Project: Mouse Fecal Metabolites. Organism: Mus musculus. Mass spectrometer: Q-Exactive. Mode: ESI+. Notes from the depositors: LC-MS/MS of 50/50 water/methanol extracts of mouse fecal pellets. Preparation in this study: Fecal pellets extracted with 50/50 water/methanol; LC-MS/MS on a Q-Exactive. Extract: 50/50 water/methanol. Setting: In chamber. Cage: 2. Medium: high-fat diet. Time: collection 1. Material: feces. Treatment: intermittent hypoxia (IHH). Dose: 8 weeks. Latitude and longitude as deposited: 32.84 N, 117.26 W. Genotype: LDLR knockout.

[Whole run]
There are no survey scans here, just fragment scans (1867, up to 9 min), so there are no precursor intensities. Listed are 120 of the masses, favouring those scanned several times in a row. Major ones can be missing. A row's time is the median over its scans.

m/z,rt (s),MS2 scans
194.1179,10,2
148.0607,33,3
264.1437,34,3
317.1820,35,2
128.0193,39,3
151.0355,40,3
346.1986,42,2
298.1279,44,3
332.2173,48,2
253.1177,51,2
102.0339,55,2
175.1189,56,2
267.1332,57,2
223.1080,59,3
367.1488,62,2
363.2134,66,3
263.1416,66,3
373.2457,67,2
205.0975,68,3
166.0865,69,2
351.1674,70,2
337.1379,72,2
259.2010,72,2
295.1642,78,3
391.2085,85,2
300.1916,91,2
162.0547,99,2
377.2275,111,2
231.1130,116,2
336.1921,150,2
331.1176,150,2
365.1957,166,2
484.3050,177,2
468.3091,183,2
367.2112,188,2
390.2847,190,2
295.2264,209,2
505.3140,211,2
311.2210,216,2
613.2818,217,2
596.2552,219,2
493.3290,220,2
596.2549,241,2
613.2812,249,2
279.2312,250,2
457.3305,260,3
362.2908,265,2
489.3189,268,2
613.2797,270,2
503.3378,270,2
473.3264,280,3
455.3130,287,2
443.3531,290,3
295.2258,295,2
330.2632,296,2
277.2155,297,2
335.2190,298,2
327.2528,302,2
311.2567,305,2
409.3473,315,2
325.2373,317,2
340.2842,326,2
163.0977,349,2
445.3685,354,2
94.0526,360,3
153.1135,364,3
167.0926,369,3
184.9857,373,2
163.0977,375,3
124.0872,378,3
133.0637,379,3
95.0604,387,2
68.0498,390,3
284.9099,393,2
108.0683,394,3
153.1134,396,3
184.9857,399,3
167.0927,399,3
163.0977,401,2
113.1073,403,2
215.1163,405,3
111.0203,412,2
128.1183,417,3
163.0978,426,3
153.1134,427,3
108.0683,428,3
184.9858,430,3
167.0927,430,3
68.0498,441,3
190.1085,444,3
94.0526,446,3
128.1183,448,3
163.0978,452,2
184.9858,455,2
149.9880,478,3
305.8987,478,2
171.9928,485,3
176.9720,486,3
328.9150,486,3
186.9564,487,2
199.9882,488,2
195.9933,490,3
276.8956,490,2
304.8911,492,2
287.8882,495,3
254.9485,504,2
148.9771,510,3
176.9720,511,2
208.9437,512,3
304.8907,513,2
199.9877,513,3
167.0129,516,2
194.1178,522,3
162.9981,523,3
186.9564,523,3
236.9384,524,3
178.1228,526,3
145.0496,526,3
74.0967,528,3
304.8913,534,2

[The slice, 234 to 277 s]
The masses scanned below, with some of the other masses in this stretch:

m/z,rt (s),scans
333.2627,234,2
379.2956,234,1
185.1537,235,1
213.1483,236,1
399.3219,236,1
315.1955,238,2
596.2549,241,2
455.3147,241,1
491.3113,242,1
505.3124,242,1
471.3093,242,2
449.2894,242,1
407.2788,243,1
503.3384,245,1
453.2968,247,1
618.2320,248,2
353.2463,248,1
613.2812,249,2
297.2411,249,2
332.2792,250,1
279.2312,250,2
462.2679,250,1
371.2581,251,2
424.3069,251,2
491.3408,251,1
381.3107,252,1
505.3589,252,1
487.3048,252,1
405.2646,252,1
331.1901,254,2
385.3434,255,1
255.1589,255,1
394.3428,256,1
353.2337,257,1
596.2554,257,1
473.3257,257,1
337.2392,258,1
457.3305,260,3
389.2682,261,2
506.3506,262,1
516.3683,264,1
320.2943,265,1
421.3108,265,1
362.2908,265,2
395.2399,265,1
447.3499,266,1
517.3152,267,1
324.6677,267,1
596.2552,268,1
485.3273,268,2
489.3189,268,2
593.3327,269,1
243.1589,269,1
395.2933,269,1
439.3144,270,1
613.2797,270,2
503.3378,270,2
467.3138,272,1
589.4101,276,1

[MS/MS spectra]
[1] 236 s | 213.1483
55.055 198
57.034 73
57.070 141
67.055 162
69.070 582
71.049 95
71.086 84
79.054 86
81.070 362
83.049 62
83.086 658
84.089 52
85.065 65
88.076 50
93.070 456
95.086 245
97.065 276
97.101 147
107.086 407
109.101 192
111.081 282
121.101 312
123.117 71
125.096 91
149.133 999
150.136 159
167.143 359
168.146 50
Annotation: [M+H-H2O]+, C12H22O4, O=C(O)CCCCCCCCCCC(=O)O, Dodecanedioic acid [level 2] The spectrum does not place double bonds or branches.
Annotated peaks: m/z 55.055 C4H7+; m/z 57.034 C3H5O+; m/z 57.070 C4H9+; m/z 67.055 C5H7+; m/z 69.070 C5H9+; m/z 71.049 C4H7O+; m/z 71.086 C5H11+; m/z 79.054 C6H7+; m/z 81.070 C6H9+; m/z 83.049 C5H7O+; m/z 83.086 C6H11+; m/z 85.065 C5H9O+; m/z 93.070 C7H9+; m/z 95.086 C7H11+; m/z 97.065 C6H9O+; m/z 97.101 C7H13+; m/z 107.086 C8H11+; m/z 109.101 C8H13+; m/z 111.081 C7H11O+; m/z 121.101 C9H13+ loss of C3H8O3; m/z 123.117 C9H15+ loss of C3H6O3; m/z 125.096 C8H13O+ loss of C4H8O2; m/z 149.133 C11H17+ loss of CH2O2 + H2O; m/z 167.143 C11H19O+ loss of CH2O2

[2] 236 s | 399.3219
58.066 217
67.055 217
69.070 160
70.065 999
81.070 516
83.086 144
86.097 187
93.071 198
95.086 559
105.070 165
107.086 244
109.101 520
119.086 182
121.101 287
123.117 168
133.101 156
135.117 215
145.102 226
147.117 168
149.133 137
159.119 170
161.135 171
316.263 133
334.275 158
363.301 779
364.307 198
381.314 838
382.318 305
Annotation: Likely formula C22H42N2O4 ([M+H]+, ion C22H43N2O4+).
Annotated peaks: m/z 58.066 C3H8N+; m/z 67.055 C5H7+; m/z 69.070 C5H9+; m/z 70.065 C4H8N+; m/z 81.070 C6H9+; m/z 83.086 C6H11+; m/z 86.097 C5H12N+; m/z 93.071 C7H9+; m/z 95.086 C7H11+; m/z 105.070 C8H9+; m/z 107.086 C8H11+; m/z 109.101 C8H13+; m/z 119.086 C9H11+; m/z 121.101 C9H13+; m/z 123.117 C9H15+; m/z 133.101 C10H13+; m/z 135.117 C10H15+; m/z 145.102 C11H13+; m/z 147.117 C11H15+; m/z 149.133 C11H17+; m/z 316.263 C21H34NO+; m/z 334.275 C21H36NO2+; m/z 363.301 C22H39N2O2+ loss of 2 H2O; m/z 381.314 C22H41N2O3+ loss of H2O

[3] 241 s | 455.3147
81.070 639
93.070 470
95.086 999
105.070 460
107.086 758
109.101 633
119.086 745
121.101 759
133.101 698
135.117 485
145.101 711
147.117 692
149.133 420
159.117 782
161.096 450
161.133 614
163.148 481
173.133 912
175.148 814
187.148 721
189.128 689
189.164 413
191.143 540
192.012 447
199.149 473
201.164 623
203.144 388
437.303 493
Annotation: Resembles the [M+H]+ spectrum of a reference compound (C=C(C)C1CCC2(C(=O)O)CCC3(C)C(CCC4C5(C)CCC(=O)C(C)(C)C5C(O)CC43C)C12, m/z 471.3469); the precursor differs by -CH4. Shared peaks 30, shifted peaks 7. Formula C29H42O4, [M+H]+. The link is tentative.
Annotated peaks: m/z 81.070 C6H9+; m/z 93.070 C7H9+; m/z 95.086 C7H11+; m/z 105.070 C8H9+; m/z 107.086 C8H11+; m/z 109.101 C8H13+; m/z 119.086 C9H11+; m/z 121.101 C9H13+; m/z 133.101 C10H13+; m/z 135.117 C10H15+; m/z 145.101 C11H13+; m/z 147.117 C11H15+; m/z 149.133 C11H17+; m/z 159.117 C12H15+; m/z 161.133 C12H17+; m/z 163.148 C12H19+; m/z 173.133 C13H17+; m/z 175.148 C13H19+; m/z 187.148 C14H19+; m/z 189.128 C13H17O+; m/z 189.164 C14H21+; m/z 199.149 C15H19+; m/z 201.164 C15H21+; m/z 203.144 C14H19O+; m/z 437.303 C29H41O3+ loss of H2O

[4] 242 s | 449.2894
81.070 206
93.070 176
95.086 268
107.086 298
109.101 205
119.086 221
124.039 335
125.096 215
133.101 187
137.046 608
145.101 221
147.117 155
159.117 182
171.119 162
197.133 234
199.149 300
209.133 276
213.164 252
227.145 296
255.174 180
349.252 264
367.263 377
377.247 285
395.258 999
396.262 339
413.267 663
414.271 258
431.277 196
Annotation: Composition C26H41O6+; not identified further. Class: Steroids and steroid derivatives.
Annotated peaks: m/z 81.070 C6H9+; m/z 93.070 C7H9+; m/z 95.086 C7H11+; m/z 107.086 C8H11+; m/z 109.101 C8H13+; m/z 119.086 C9H11+; m/z 125.096 C8H13O+; m/z 133.101 C10H13+; m/z 137.046 C4H9O5+; m/z 145.101 C11H13+; m/z 147.117 C11H15+; m/z 159.117 C12H15+; m/z 197.133 C15H17+; m/z 199.149 C15H19+; m/z 209.133 C16H17+; m/z 213.164 C16H21+; m/z 227.145 C16H19O+; m/z 255.174 C18H23O+; m/z 349.252 C25H33O+; m/z 367.263 C25H35O2+; m/z 377.247 C26H33O2+; m/z 395.258 C26H35O3+ loss of 3 H2O; m/z 413.267 C26H37O4+ loss of 2 H2O; m/z 431.277 C26H39O5+ loss of H2O

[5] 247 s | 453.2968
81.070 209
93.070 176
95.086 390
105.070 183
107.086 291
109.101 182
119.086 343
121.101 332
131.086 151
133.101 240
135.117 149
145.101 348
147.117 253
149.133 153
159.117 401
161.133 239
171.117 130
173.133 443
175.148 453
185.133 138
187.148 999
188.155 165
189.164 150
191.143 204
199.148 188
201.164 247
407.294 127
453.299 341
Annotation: Composition C29H41O4+; not identified further.
Annotated peaks: m/z 81.070 C6H9+; m/z 93.070 C7H9+; m/z 95.086 C7H11+; m/z 105.070 C8H9+; m/z 107.086 C8H11+; m/z 109.101 C8H13+; m/z 119.086 C9H11+; m/z 121.101 C9H13+; m/z 131.086 C10H11+; m/z 133.101 C10H13+; m/z 135.117 C10H15+; m/z 145.101 C11H13+; m/z 147.117 C11H15+; m/z 149.133 C11H17+; m/z 159.117 C12H15+; m/z 161.133 C12H17+; m/z 171.117 C13H15+; m/z 173.133 C13H17+; m/z 175.148 C13H19+; m/z 185.133 C14H17+; m/z 187.148 C14H19+; m/z 189.164 C14H21+; m/z 191.143 C13H19O+; m/z 199.148 C15H19+; m/z 201.164 C15H21+; m/z 407.294 C28H39O2+ loss of CH2O2; m/z 453.299 precursor

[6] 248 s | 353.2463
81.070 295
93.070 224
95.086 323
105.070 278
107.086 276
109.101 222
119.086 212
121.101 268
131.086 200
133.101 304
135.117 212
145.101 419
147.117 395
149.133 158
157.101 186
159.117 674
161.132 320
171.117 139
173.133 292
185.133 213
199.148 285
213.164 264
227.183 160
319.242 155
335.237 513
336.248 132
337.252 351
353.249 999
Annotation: Composition C24H33O2+; not identified further.
Annotated peaks: m/z 81.070 C6H9+; m/z 93.070 C7H9+; m/z 95.086 C7H11+; m/z 105.070 C8H9+; m/z 107.086 C8H11+; m/z 109.101 C8H13+; m/z 119.086 C9H11+; m/z 121.101 C9H13+; m/z 131.086 C10H11+; m/z 133.101 C10H13+; m/z 135.117 C10H15+; m/z 145.101 C11H13+; m/z 147.117 C11H15+; m/z 149.133 C11H17+; m/z 157.101 C12H13+; m/z 159.117 C12H15+; m/z 161.132 C12H17+; m/z 171.117 C13H15+; m/z 173.133 C13H17+; m/z 185.133 C14H17+; m/z 199.148 C15H19+; m/z 213.164 C16H21+; m/z 335.237 C24H31O+ loss of H2O; m/z 353.249 precursor

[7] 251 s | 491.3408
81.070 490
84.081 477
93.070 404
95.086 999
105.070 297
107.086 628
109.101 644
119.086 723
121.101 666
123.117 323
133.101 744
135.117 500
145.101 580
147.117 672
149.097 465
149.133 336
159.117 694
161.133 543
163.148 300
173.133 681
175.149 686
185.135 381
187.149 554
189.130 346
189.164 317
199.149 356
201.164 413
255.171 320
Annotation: By mass alone: 161.133 C12H17+, 149.133 C11H17+, 147.117 C11H15+, 145.101 C11H13+, 135.117 C10H15+, 133.101 C10H13+, 123.117 C9H15+, 121.101 C9H13+, 119.086 C9H11+, 109.101 C8H13+, 107.086 C8H11+, 105.070 C8H9+, 95.086 C7H11+, 84.081 C5H10N+, 81.070 C6H9+. Possible markers: 84.081 (lysine or pipecolate immonium). No confident formula. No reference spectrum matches.

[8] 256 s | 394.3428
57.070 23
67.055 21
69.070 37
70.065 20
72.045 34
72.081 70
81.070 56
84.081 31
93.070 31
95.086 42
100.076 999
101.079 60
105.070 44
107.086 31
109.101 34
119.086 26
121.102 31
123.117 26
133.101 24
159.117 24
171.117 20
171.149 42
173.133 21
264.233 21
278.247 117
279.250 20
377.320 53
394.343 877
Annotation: Likely formula C23H43N3O2 ([M+H]+, ion C23H44N3O2+).
Annotated peaks: m/z 72.081 C4H10N+; m/z 81.070 C6H9+; m/z 95.086 C7H11+; m/z 100.076 C5H10NO+; m/z 105.070 C8H9+; m/z 171.149 C9H19N2O+; m/z 278.247 C18H32NO+; m/z 377.320 C23H41N2O2+ loss of NH3; m/z 394.343 precursor
Possible structures for C23H43N3O2 [M+H]+ (probability): CCCCCC=CCC=CCCCC(=O)NCCCCNCCCNC(C)=O (in silico), p=15%; other, p=85%

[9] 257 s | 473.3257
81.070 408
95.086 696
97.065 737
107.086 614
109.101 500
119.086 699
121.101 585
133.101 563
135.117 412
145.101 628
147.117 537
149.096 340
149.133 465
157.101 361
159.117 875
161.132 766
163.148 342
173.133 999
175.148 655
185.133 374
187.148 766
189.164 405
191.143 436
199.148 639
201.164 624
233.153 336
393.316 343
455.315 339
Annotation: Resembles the [M+H]+ spectrum of ilexgeninA (CC1CCC2(C(=O)O)CCC3(C)C(=CCC4C5(C)CCC(O)C(C)(C(=O)O)C5CCC43C)C2C1(C)O, m/z 503.3367); the precursor differs by -CH2O. 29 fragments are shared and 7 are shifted. That gives C29H44O5 ([M+H]+). The scaffold is a hypothesis.
Annotated peaks: m/z 81.070 C6H9+; m/z 95.086 C7H11+; m/z 107.086 C8H11+; m/z 109.101 C8H13+; m/z 119.086 C9H11+; m/z 121.101 C9H13+; m/z 133.101 C10H13+; m/z 135.117 C10H15+; m/z 145.101 C11H13+; m/z 147.117 C11H15+; m/z 149.133 C11H17+; m/z 157.101 C12H13+; m/z 159.117 C12H15+; m/z 161.132 C12H17+; m/z 163.148 C12H19+; m/z 173.133 C13H17+; m/z 175.148 C13H19+; m/z 185.133 C14H17+; m/z 187.148 C14H19+; m/z 189.164 C14H21+; m/z 191.143 C13H19O+; m/z 199.148 C15H19+; m/z 201.164 C15H21+; m/z 393.316 C28H41O+ loss of CH4O4; m/z 455.315 C29H43O4+ loss of H2O

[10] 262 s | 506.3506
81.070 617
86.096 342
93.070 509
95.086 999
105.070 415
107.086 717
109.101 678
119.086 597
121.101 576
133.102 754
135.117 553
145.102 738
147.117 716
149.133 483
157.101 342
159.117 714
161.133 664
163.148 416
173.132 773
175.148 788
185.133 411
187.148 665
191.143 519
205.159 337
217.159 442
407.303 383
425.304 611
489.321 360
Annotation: Composition C29H48NO6+; not identified further.
Annotated peaks: m/z 81.070 C6H9+; m/z 93.070 C7H9+; m/z 95.086 C7H11+; m/z 105.070 C8H9+; m/z 107.086 C8H11+; m/z 109.101 C8H13+; m/z 119.086 C9H11+; m/z 121.101 C9H13+; m/z 133.102 C10H13+; m/z 135.117 C10H15+; m/z 145.102 C11H13+; m/z 147.117 C11H15+; m/z 149.133 C11H17+; m/z 157.101 C12H13+; m/z 159.117 C12H15+; m/z 161.133 C12H17+; m/z 163.148 C12H19+; m/z 173.132 C13H17+; m/z 175.148 C13H19+; m/z 185.133 C14H17+; m/z 187.148 C14H19+; m/z 191.143 C13H19O+; m/z 205.159 C14H21O+; m/z 217.159 C15H21O+; m/z 425.304 C28H41O3+; m/z 489.321 C29H45O6+ loss of NH3

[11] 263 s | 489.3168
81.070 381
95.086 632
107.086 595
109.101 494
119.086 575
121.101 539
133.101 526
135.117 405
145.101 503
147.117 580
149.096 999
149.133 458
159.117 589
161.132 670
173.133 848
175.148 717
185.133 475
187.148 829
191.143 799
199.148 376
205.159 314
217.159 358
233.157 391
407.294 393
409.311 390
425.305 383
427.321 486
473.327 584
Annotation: Likely formula C29H44O6 ([M+H]+, ion C29H45O6+).
Annotated peaks: m/z 81.070 C6H9+; m/z 95.086 C7H11+; m/z 107.086 C8H11+; m/z 109.101 C8H13+; m/z 119.086 C9H11+; m/z 121.101 C9H13+; m/z 133.101 C10H13+; m/z 135.117 C10H15+; m/z 145.101 C11H13+; m/z 147.117 C11H15+; m/z 149.096 C10H13O+; m/z 149.133 C11H17+; m/z 159.117 C12H15+; m/z 161.132 C12H17+; m/z 173.133 C13H17+; m/z 175.148 C13H19+; m/z 185.133 C14H17+; m/z 187.148 C14H19+; m/z 191.143 C13H19O+; m/z 199.148 C15H19+; m/z 205.159 C14H21O+; m/z 217.159 C15H21O+; m/z 407.294 C28H39O2+; m/z 409.311 C28H41O2+ loss of CH4O4; m/z 425.305 C28H41O3+ loss of CH2O2 + H2O; m/z 427.321 C28H43O3+ loss of CH2O3
Possible structures for C29H44O6 [M+H]+ (probability): CC1(C)CCC2(C(=O)O)CCC3=C(CCC4C3(C)CCC3C4(C)CC(O)C(O)C3(C)C(=O)O)C2C1, p=15%; other, p=85%

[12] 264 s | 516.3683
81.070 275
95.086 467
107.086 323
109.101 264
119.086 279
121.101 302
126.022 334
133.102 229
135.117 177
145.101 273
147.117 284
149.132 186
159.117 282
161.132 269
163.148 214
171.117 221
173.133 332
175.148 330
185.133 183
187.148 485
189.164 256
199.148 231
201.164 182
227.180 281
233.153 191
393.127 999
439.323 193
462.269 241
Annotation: Tentative composition C31H50NO5+. Another ion of the same compound would help confirm this.
Annotated peaks: m/z 81.070 C6H9+; m/z 95.086 C7H11+; m/z 107.086 C8H11+; m/z 109.101 C8H13+; m/z 119.086 C9H11+; m/z 121.101 C9H13+; m/z 133.102 C10H13+; m/z 135.117 C10H15+; m/z 145.101 C11H13+; m/z 147.117 C11H15+; m/z 149.132 C11H17+; m/z 159.117 C12H15+; m/z 161.132 C12H17+; m/z 163.148 C12H19+; m/z 171.117 C13H15+; m/z 173.133 C13H17+; m/z 175.148 C13H19+; m/z 185.133 C14H17+; m/z 187.148 C14H19+; m/z 189.164 C14H21+; m/z 199.148 C15H19+; m/z 201.164 C15H21+; m/z 227.180 C17H23+; m/z 233.153 C15H21O2+; m/z 439.323 C29H43O3+ loss of C2H7NO2

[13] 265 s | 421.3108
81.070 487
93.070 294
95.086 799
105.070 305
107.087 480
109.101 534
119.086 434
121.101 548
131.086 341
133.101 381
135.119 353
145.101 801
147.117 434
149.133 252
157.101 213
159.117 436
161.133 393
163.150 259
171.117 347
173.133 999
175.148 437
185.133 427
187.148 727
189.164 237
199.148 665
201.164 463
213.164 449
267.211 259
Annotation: By mass alone: 161.133 C12H17+, 159.117 C12H15+, 149.133 C11H17+, 147.117 C11H15+, 145.101 C11H13+, 133.101 C10H13+, 131.086 C10H11+, 121.101 C9H13+, 119.086 C9H11+, 109.101 C8H13+, 107.087 C8H11+, 105.070 C8H9+, 95.086 C7H11+, 93.070 C7H9+, 81.070 C6H9+. No confident formula. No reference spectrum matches.

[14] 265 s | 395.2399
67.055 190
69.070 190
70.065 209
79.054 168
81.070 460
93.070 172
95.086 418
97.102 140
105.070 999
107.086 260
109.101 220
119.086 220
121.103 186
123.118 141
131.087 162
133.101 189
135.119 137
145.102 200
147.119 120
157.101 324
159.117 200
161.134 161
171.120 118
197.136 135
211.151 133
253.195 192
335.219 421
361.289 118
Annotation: Precursor loses C2H4O2 to 335.219. By mass alone: 159.117 C12H15+, 157.101 C12H13+, 145.102 C11H13+, 133.101 C10H13+, 123.118 C9H15+, 121.103 C9H13+, 119.086 C9H11+, 109.101 C8H13+, 105.070 C8H9+, 97.102 C7H13+, 95.086 C7H11+, 81.070 C6H9+, 79.054 C6H7+, 70.065 C4H8N+, 69.070 C5H9+, 67.055 C5H7+. Possible markers: 70.065 (proline immonium). No confident formula. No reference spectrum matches.

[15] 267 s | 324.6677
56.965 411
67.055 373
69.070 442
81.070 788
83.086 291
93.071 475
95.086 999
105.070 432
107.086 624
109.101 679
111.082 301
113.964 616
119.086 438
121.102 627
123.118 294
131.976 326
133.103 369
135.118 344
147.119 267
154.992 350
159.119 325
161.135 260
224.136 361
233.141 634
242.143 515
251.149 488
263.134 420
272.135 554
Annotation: By mass alone: 121.102 C9H13+, 119.086 C9H11+, 111.082 C7H11O+, 109.101 C8H13+, 107.086 C8H11+, 105.070 C8H9+, 95.086 C7H11+, 93.071 C7H9+, 83.086 C6H11+, 81.070 C6H9+, 69.070 C5H9+, 67.055 C5H7+. No confident formula. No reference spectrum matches.

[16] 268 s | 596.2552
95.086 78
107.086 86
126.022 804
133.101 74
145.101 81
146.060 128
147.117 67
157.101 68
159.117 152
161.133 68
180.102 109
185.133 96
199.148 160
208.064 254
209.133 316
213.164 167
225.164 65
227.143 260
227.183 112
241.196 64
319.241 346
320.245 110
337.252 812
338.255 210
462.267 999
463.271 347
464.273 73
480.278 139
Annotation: Tentatively 3-Sulfocholyltaurine, CC(CCC(=O)NCCS(=O)(=O)O)C1CCC2C3C(O)CC4CC(OS(=O)(=O)O)CCC4(C)C3CC(O)C12C or a related isomer (C26H45NO10S2, [M+H]+).
Annotated peaks: m/z 95.086 C7H11+; m/z 107.086 C8H11+; m/z 126.022 C2H8NO3S+; m/z 133.101 C10H13+; m/z 145.101 C11H13+; m/z 146.060 C9H8NO+; m/z 147.117 C11H15+; m/z 157.101 C12H13+; m/z 159.117 C12H15+; m/z 161.133 C12H17+; m/z 180.102 C10H14NO2+; m/z 185.133 C14H17+; m/z 199.148 C15H19+; m/z 208.064 C7H14NO4S+; m/z 209.133 C16H17+; m/z 213.164 C16H21+; m/z 225.164 C17H21+; m/z 227.143 C16H19O+; m/z 227.183 C14H27S+; m/z 241.196 C18H25+; m/z 319.241 C24H31+; m/z 337.252 C24H33O+
Possible structures for C26H45NO10S2 [M+H]+ (probability): 3-Sulfocholyltaurine, CC(CCC(=O)NCCS(=O)(=O)O)C1CCC2C3C(O)CC4CC(OS(=O)(=O)O)CCC4(C)C3CC(O)C12C, p=40%; CC(CCC(=O)NCCS(=O)(=O)O)C1CCC2C3C(OS(=O)(=O)O)CC4CC(O)CCC4(C)C3CC(O)C12C, p=13%; CC(CCC(=O)NCCS(=O)(=O)O)C1CCC2C3C(OS(=O)(=O)O)C(O)C4CC(O)CCC4(C)C3CCC12C, p=6%; other, p=41%

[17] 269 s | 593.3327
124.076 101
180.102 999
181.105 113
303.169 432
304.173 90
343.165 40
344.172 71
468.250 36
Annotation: [M+H]+ of C33H44N4O6; best candidate, uncertain: Urobilinogen, CCC1=C(C)C(Cc2[nH]c(Cc3[nH]c(CC4NC(=O)C(C)=C4CC)c(C)c3CCC(=O)O)c(CCC(=O)O)c2C)NC1=O.
Annotated peaks: m/z 124.076 C7H10NO+; m/z 180.102 C10H14NO2+
Possible structures for C33H44N4O6 [M+H]+ (probability): Urobilinogen, CCC1=C(C)C(Cc2[nH]c(Cc3[nH]c(CC4NC(=O)C(C)=C4CC)c(C)c3CCC(=O)O)c(CCC(=O)O)c2C)NC1=O, p=65%; CCC1=C(C)C(Cc2[nH]c(Cc3[nH]c(CC4NC(=O)C(CC)=C4C)c(C)c3CCC(=O)O)c(CCC(=O)O)c2C)NC1=O, p=6%; other, p=29%

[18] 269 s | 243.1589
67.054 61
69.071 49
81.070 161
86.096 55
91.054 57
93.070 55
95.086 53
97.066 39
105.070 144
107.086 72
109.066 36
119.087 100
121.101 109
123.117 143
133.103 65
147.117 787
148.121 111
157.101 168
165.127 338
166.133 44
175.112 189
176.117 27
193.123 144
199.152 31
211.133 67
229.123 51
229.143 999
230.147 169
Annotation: Tentatively the lipid FA 12:2;O2 methyl ester (C13H22O4, [M+H]+).
Annotated peaks: m/z 67.054 C5H7+; m/z 69.071 C5H9+; m/z 81.070 C6H9+; m/z 91.054 C7H7+; m/z 93.070 C7H9+; m/z 95.086 C7H11+; m/z 105.070 C8H9+; m/z 107.086 C8H11+; m/z 119.087 C9H11+; m/z 121.101 C9H13+; m/z 123.117 C9H15+; m/z 133.103 C10H13+; m/z 147.117 C11H15+; m/z 157.101 C12H13+; m/z 165.127 C11H17O+ loss of C2H6O3; m/z 175.112 C12H15O+; m/z 193.123 C12H17O2+; m/z 211.133 C12H19O3+ loss of CH4O; m/z 229.143 C12H21O4+ loss of CH2

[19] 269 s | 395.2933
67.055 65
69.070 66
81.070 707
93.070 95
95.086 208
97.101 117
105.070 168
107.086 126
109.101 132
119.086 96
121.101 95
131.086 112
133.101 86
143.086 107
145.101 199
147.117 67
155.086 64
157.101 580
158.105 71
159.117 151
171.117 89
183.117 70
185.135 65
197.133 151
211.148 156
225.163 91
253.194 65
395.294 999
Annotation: Composition C27H39O2+; not identified further. This scan alone may not settle the call.
Annotated peaks: m/z 67.055 C5H7+; m/z 69.070 C5H9+; m/z 81.070 C6H9+; m/z 93.070 C7H9+; m/z 95.086 C7H11+; m/z 97.101 C7H13+; m/z 105.070 C8H9+; m/z 107.086 C8H11+; m/z 109.101 C8H13+; m/z 119.086 C9H11+; m/z 121.101 C9H13+; m/z 131.086 C10H11+; m/z 133.101 C10H13+; m/z 143.086 C11H11+; m/z 145.101 C11H13+; m/z 147.117 C11H15+; m/z 155.086 C12H11+; m/z 157.101 C12H13+; m/z 159.117 C12H15+; m/z 171.117 C13H15+; m/z 183.117 C14H15+; m/z 197.133 C15H17+; m/z 211.148 C16H19+; m/z 225.163 C17H21+; m/z 253.194 C19H25+; m/z 395.294 precursor

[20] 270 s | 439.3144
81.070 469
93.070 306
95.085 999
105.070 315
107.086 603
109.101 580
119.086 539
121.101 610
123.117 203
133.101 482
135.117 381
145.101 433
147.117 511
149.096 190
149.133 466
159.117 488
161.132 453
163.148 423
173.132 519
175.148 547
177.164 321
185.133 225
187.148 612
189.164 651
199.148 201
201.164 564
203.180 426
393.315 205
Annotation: Tentative composition C27H44NaO3+. Another ion of the same compound would help confirm this.
Annotated peaks: m/z 81.070 C6H9+; m/z 93.070 C7H9+; m/z 95.085 C7H11+; m/z 105.070 C8H9+; m/z 107.086 C8H11+; m/z 109.101 C8H13+; m/z 119.086 C9H11+; m/z 121.101 C9H13+; m/z 123.117 C9H15+; m/z 133.101 C10H13+; m/z 135.117 C10H15+; m/z 145.101 C11H13+; m/z 147.117 C11H15+; m/z 149.096 C10H13O+; m/z 149.133 C11H17+; m/z 159.117 C12H15+; m/z 161.132 C12H17+; m/z 163.148 C12H19+; m/z 173.132 C13H17+; m/z 175.148 C13H19+; m/z 177.164 C13H21+; m/z 185.133 C14H17+; m/z 187.148 C14H19+; m/z 189.164 C14H21+; m/z 199.148 C15H19+; m/z 201.164 C15H21+; m/z 203.180 C15H23+; m/z 393.315 C26H42NaO+ loss of CH2O2

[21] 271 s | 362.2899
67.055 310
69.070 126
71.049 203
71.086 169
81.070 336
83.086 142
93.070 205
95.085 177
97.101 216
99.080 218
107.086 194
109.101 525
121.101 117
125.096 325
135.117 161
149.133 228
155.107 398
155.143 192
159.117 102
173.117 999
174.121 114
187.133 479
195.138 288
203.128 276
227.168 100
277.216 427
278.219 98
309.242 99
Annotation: Likely formula C19H36O5 ([M+NH4]+, ion C19H40NO5+).
Annotated peaks: m/z 67.055 C5H7+; m/z 69.070 C5H9+; m/z 71.049 C4H7O+; m/z 71.086 C5H11+; m/z 81.070 C6H9+; m/z 83.086 C6H11+; m/z 93.070 C7H9+; m/z 95.085 C7H11+; m/z 97.101 C7H13+; m/z 99.080 C6H11O+; m/z 107.086 C8H11+; m/z 109.101 C8H13+; m/z 121.101 C9H13+; m/z 125.096 C8H13O+; m/z 135.117 C10H15+; m/z 149.133 C11H17+; m/z 155.107 C9H15O2+; m/z 155.143 C10H19O+; m/z 159.117 C12H15+; m/z 173.117 C9H17O3+; m/z 187.133 C10H19O3+; m/z 195.138 C12H19O2+; m/z 203.128 C10H19O4+; m/z 277.216 C18H29O2+; m/z 309.242 C19H33O3+ loss of 2 H2O + NH3

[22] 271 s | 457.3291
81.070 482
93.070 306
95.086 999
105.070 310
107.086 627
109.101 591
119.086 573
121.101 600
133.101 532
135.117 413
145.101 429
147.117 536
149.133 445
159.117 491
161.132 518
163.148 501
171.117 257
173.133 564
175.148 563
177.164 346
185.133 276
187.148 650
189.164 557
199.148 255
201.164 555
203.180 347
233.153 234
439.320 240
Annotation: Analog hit: Platanic acid | CC(=O)C1CCC2(C(=O)O)CCC3(C)C(CCC4C5(C)CCC(O)C(C)(C)C5CCC43C)C12 | [M+H]+ | delta -2.0157 | -H2. 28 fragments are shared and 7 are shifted. That gives C29H44O4 ([M+H]+). Most simply two fewer hydrogens (one more ring or double bond), position undetermined. The scaffold is a hypothesis.
Annotated peaks: m/z 81.070 C6H9+; m/z 93.070 C7H9+; m/z 95.086 C7H11+; m/z 105.070 C8H9+; m/z 107.086 C8H11+; m/z 109.101 C8H13+; m/z 119.086 C9H11+; m/z 121.101 C9H13+; m/z 133.101 C10H13+; m/z 135.117 C10H15+; m/z 145.101 C11H13+; m/z 147.117 C11H15+; m/z 149.133 C11H17+; m/z 159.117 C12H15+; m/z 161.132 C12H17+; m/z 163.148 C12H19+; m/z 171.117 C13H15+; m/z 173.133 C13H17+; m/z 175.148 C13H19+; m/z 177.164 C13H21+; m/z 185.133 C14H17+; m/z 187.148 C14H19+; m/z 189.164 C14H21+; m/z 199.148 C15H19+; m/z 201.164 C15H21+; m/z 203.180 C15H23+; m/z 233.153 C15H21O2+; m/z 439.320 C29H43O3+ loss of H2O

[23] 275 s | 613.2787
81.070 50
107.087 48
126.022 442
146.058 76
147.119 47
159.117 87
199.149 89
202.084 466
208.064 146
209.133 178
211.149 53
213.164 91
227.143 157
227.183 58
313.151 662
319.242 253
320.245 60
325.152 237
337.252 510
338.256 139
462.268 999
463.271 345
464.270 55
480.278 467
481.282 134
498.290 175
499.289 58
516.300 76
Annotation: Appears at about the same time as scan 16, and together they fit one molecule, C26H45NO10S2, as [M+H]+ there and [M+NH4]+ here. Tentatively 3-Sulfocholyltaurine, CC(CCC(=O)NCCS(=O)(=O)O)C1CCC2C3C(O)CC4CC(OS(=O)(=O)O)CCC4(C)C3CC(O)C12C or a related isomer (C26H45NO10S2, [M+NH4]+).
Annotated peaks: m/z 81.070 C6H9+; m/z 107.087 C8H11+; m/z 126.022 C2H8NO3S+; m/z 147.119 C8H19S+; m/z 159.117 C12H15+; m/z 199.149 C15H19+; m/z 208.064 C7H14NO4S+; m/z 211.149 C16H19+; m/z 213.164 C16H21+; m/z 227.143 C16H19O+; m/z 227.183 C14H27S+; m/z 498.290 C23H48NO6S2+; m/z 516.300 C26H46NO7S+ loss of H3NO3S
Possible structures for C26H45NO10S2 [M+NH4]+ (probability): 3-Sulfocholyltaurine, CC(CCC(=O)NCCS(=O)(=O)O)C1CCC2C3C(O)CC4CC(OS(=O)(=O)O)CCC4(C)C3CC(O)C12C, p=16%; CC(CCC(=O)NCCS(=O)(=O)O)C1CCC2C3C(OS(=O)(=O)O)CC4CC(O)CCC4(C)C3CC(O)C12C, p=4%; other, p=80%

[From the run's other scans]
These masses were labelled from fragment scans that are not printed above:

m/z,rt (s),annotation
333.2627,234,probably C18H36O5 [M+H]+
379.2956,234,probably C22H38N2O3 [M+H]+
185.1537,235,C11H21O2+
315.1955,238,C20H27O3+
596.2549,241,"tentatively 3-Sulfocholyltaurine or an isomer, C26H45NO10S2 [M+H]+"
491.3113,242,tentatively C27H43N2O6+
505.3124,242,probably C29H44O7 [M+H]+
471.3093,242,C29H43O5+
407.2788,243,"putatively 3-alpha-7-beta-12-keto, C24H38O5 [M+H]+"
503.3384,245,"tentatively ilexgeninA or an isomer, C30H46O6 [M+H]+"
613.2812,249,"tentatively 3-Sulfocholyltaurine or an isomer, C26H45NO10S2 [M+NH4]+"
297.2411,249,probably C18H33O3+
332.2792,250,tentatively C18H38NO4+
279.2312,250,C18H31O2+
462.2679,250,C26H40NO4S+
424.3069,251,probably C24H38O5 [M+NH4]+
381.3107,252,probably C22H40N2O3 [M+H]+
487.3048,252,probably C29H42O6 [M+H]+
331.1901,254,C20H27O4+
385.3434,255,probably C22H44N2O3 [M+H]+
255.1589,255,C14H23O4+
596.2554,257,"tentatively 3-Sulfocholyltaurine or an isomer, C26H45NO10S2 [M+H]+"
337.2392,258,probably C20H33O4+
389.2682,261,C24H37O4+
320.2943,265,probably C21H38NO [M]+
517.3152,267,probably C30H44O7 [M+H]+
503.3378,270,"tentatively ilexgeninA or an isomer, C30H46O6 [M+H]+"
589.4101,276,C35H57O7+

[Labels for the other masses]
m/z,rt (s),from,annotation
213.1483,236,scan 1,"putatively Dodecanedioic acid or an isomer, C12H22O4 [M+H-H2O]+"
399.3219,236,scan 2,probably C22H42N2O4 [M+H]+
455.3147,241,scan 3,probably C29H42O4 [M+H]+
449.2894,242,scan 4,C26H41O6+
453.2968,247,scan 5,C29H41O4+
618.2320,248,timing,probably [M+Na]+ of the molecule that gives 613.2812 (tentatively 3-Sulfocholyltaurine or an isomer)
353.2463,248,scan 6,C24H33O2+
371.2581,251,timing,probably [M+H-2H2O]+ of the molecule that gives 424.3069 (C24H38O5)
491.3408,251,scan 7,unknown
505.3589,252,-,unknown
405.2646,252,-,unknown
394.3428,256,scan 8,probably C23H43N3O2 [M+H]+
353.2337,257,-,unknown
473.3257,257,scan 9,probably C29H44O5 [M+H]+
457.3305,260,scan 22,probably C29H44O4 [M+H]+
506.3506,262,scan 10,C29H48NO6+
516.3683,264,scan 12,tentatively C31H50NO5+
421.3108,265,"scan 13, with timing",probably [M+H-2H2O]+ of the molecule that gives 457.3305 (C29H44O4)
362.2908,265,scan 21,probably C19H36O5 [M+NH4]+
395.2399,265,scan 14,unknown
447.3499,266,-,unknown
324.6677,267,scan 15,unknown
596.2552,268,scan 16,"tentatively 3-Sulfocholyltaurine or an isomer, C26H45NO10S2 [M+H]+"
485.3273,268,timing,probably [M+H-H2O]+ of the molecule that gives 503.3378 (tentatively ilexgeninA or an isomer)
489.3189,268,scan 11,probably C29H44O6 [M+H]+
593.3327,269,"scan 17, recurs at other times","tentatively Urobilinogen, C33H44N4O6 [M+H]+ (perhaps background, or a peak's tail)"
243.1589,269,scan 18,"tentatively FA 12:2;O2 methyl ester, C13H22O4 [M+H]+"
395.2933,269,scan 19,probably C27H39O2+
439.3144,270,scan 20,tentatively C27H44NaO3+
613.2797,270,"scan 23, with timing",probably [M+NH4]+ of the molecule that gives 596.2552 (tentatively 3-Sulfocholyltaurine or an isomer)
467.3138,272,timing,probably [M+H-2H2O]+ of the molecule that gives 503.3378 (tentatively ilexgeninA or an isomer)

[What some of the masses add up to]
- At 249 s, 2 masses probably come from one molecule, tentatively 3-Sulfocholyltaurine or an isomer (C26H45NO10S2): 613.2812 [M+NH4]+ and 618.2320 [M+Na]+.
- At 251 s, 2 masses probably come from one molecule, C24H38O5: 424.3069 [M+NH4]+ and 371.2581 [M+H-2H2O]+.
- At 260 s, 2 masses probably come from one molecule, C29H44O4: 457.3305 [M+H]+ and 421.3108 [M+H-2H2O]+.
- At 268 s, 2 masses probably come from one molecule, tentatively 3-Sulfocholyltaurine or an isomer (C26H45NO10S2): 596.2552 [M+H]+ and 613.2797 [M+NH4]+.
- At 270 s, 3 masses probably come from one molecule, tentatively ilexgeninA or an isomer (C30H46O6): 503.3378 [M+H]+, 485.3273 [M+H-H2O]+ and 467.3138 [M+H-2H2O]+.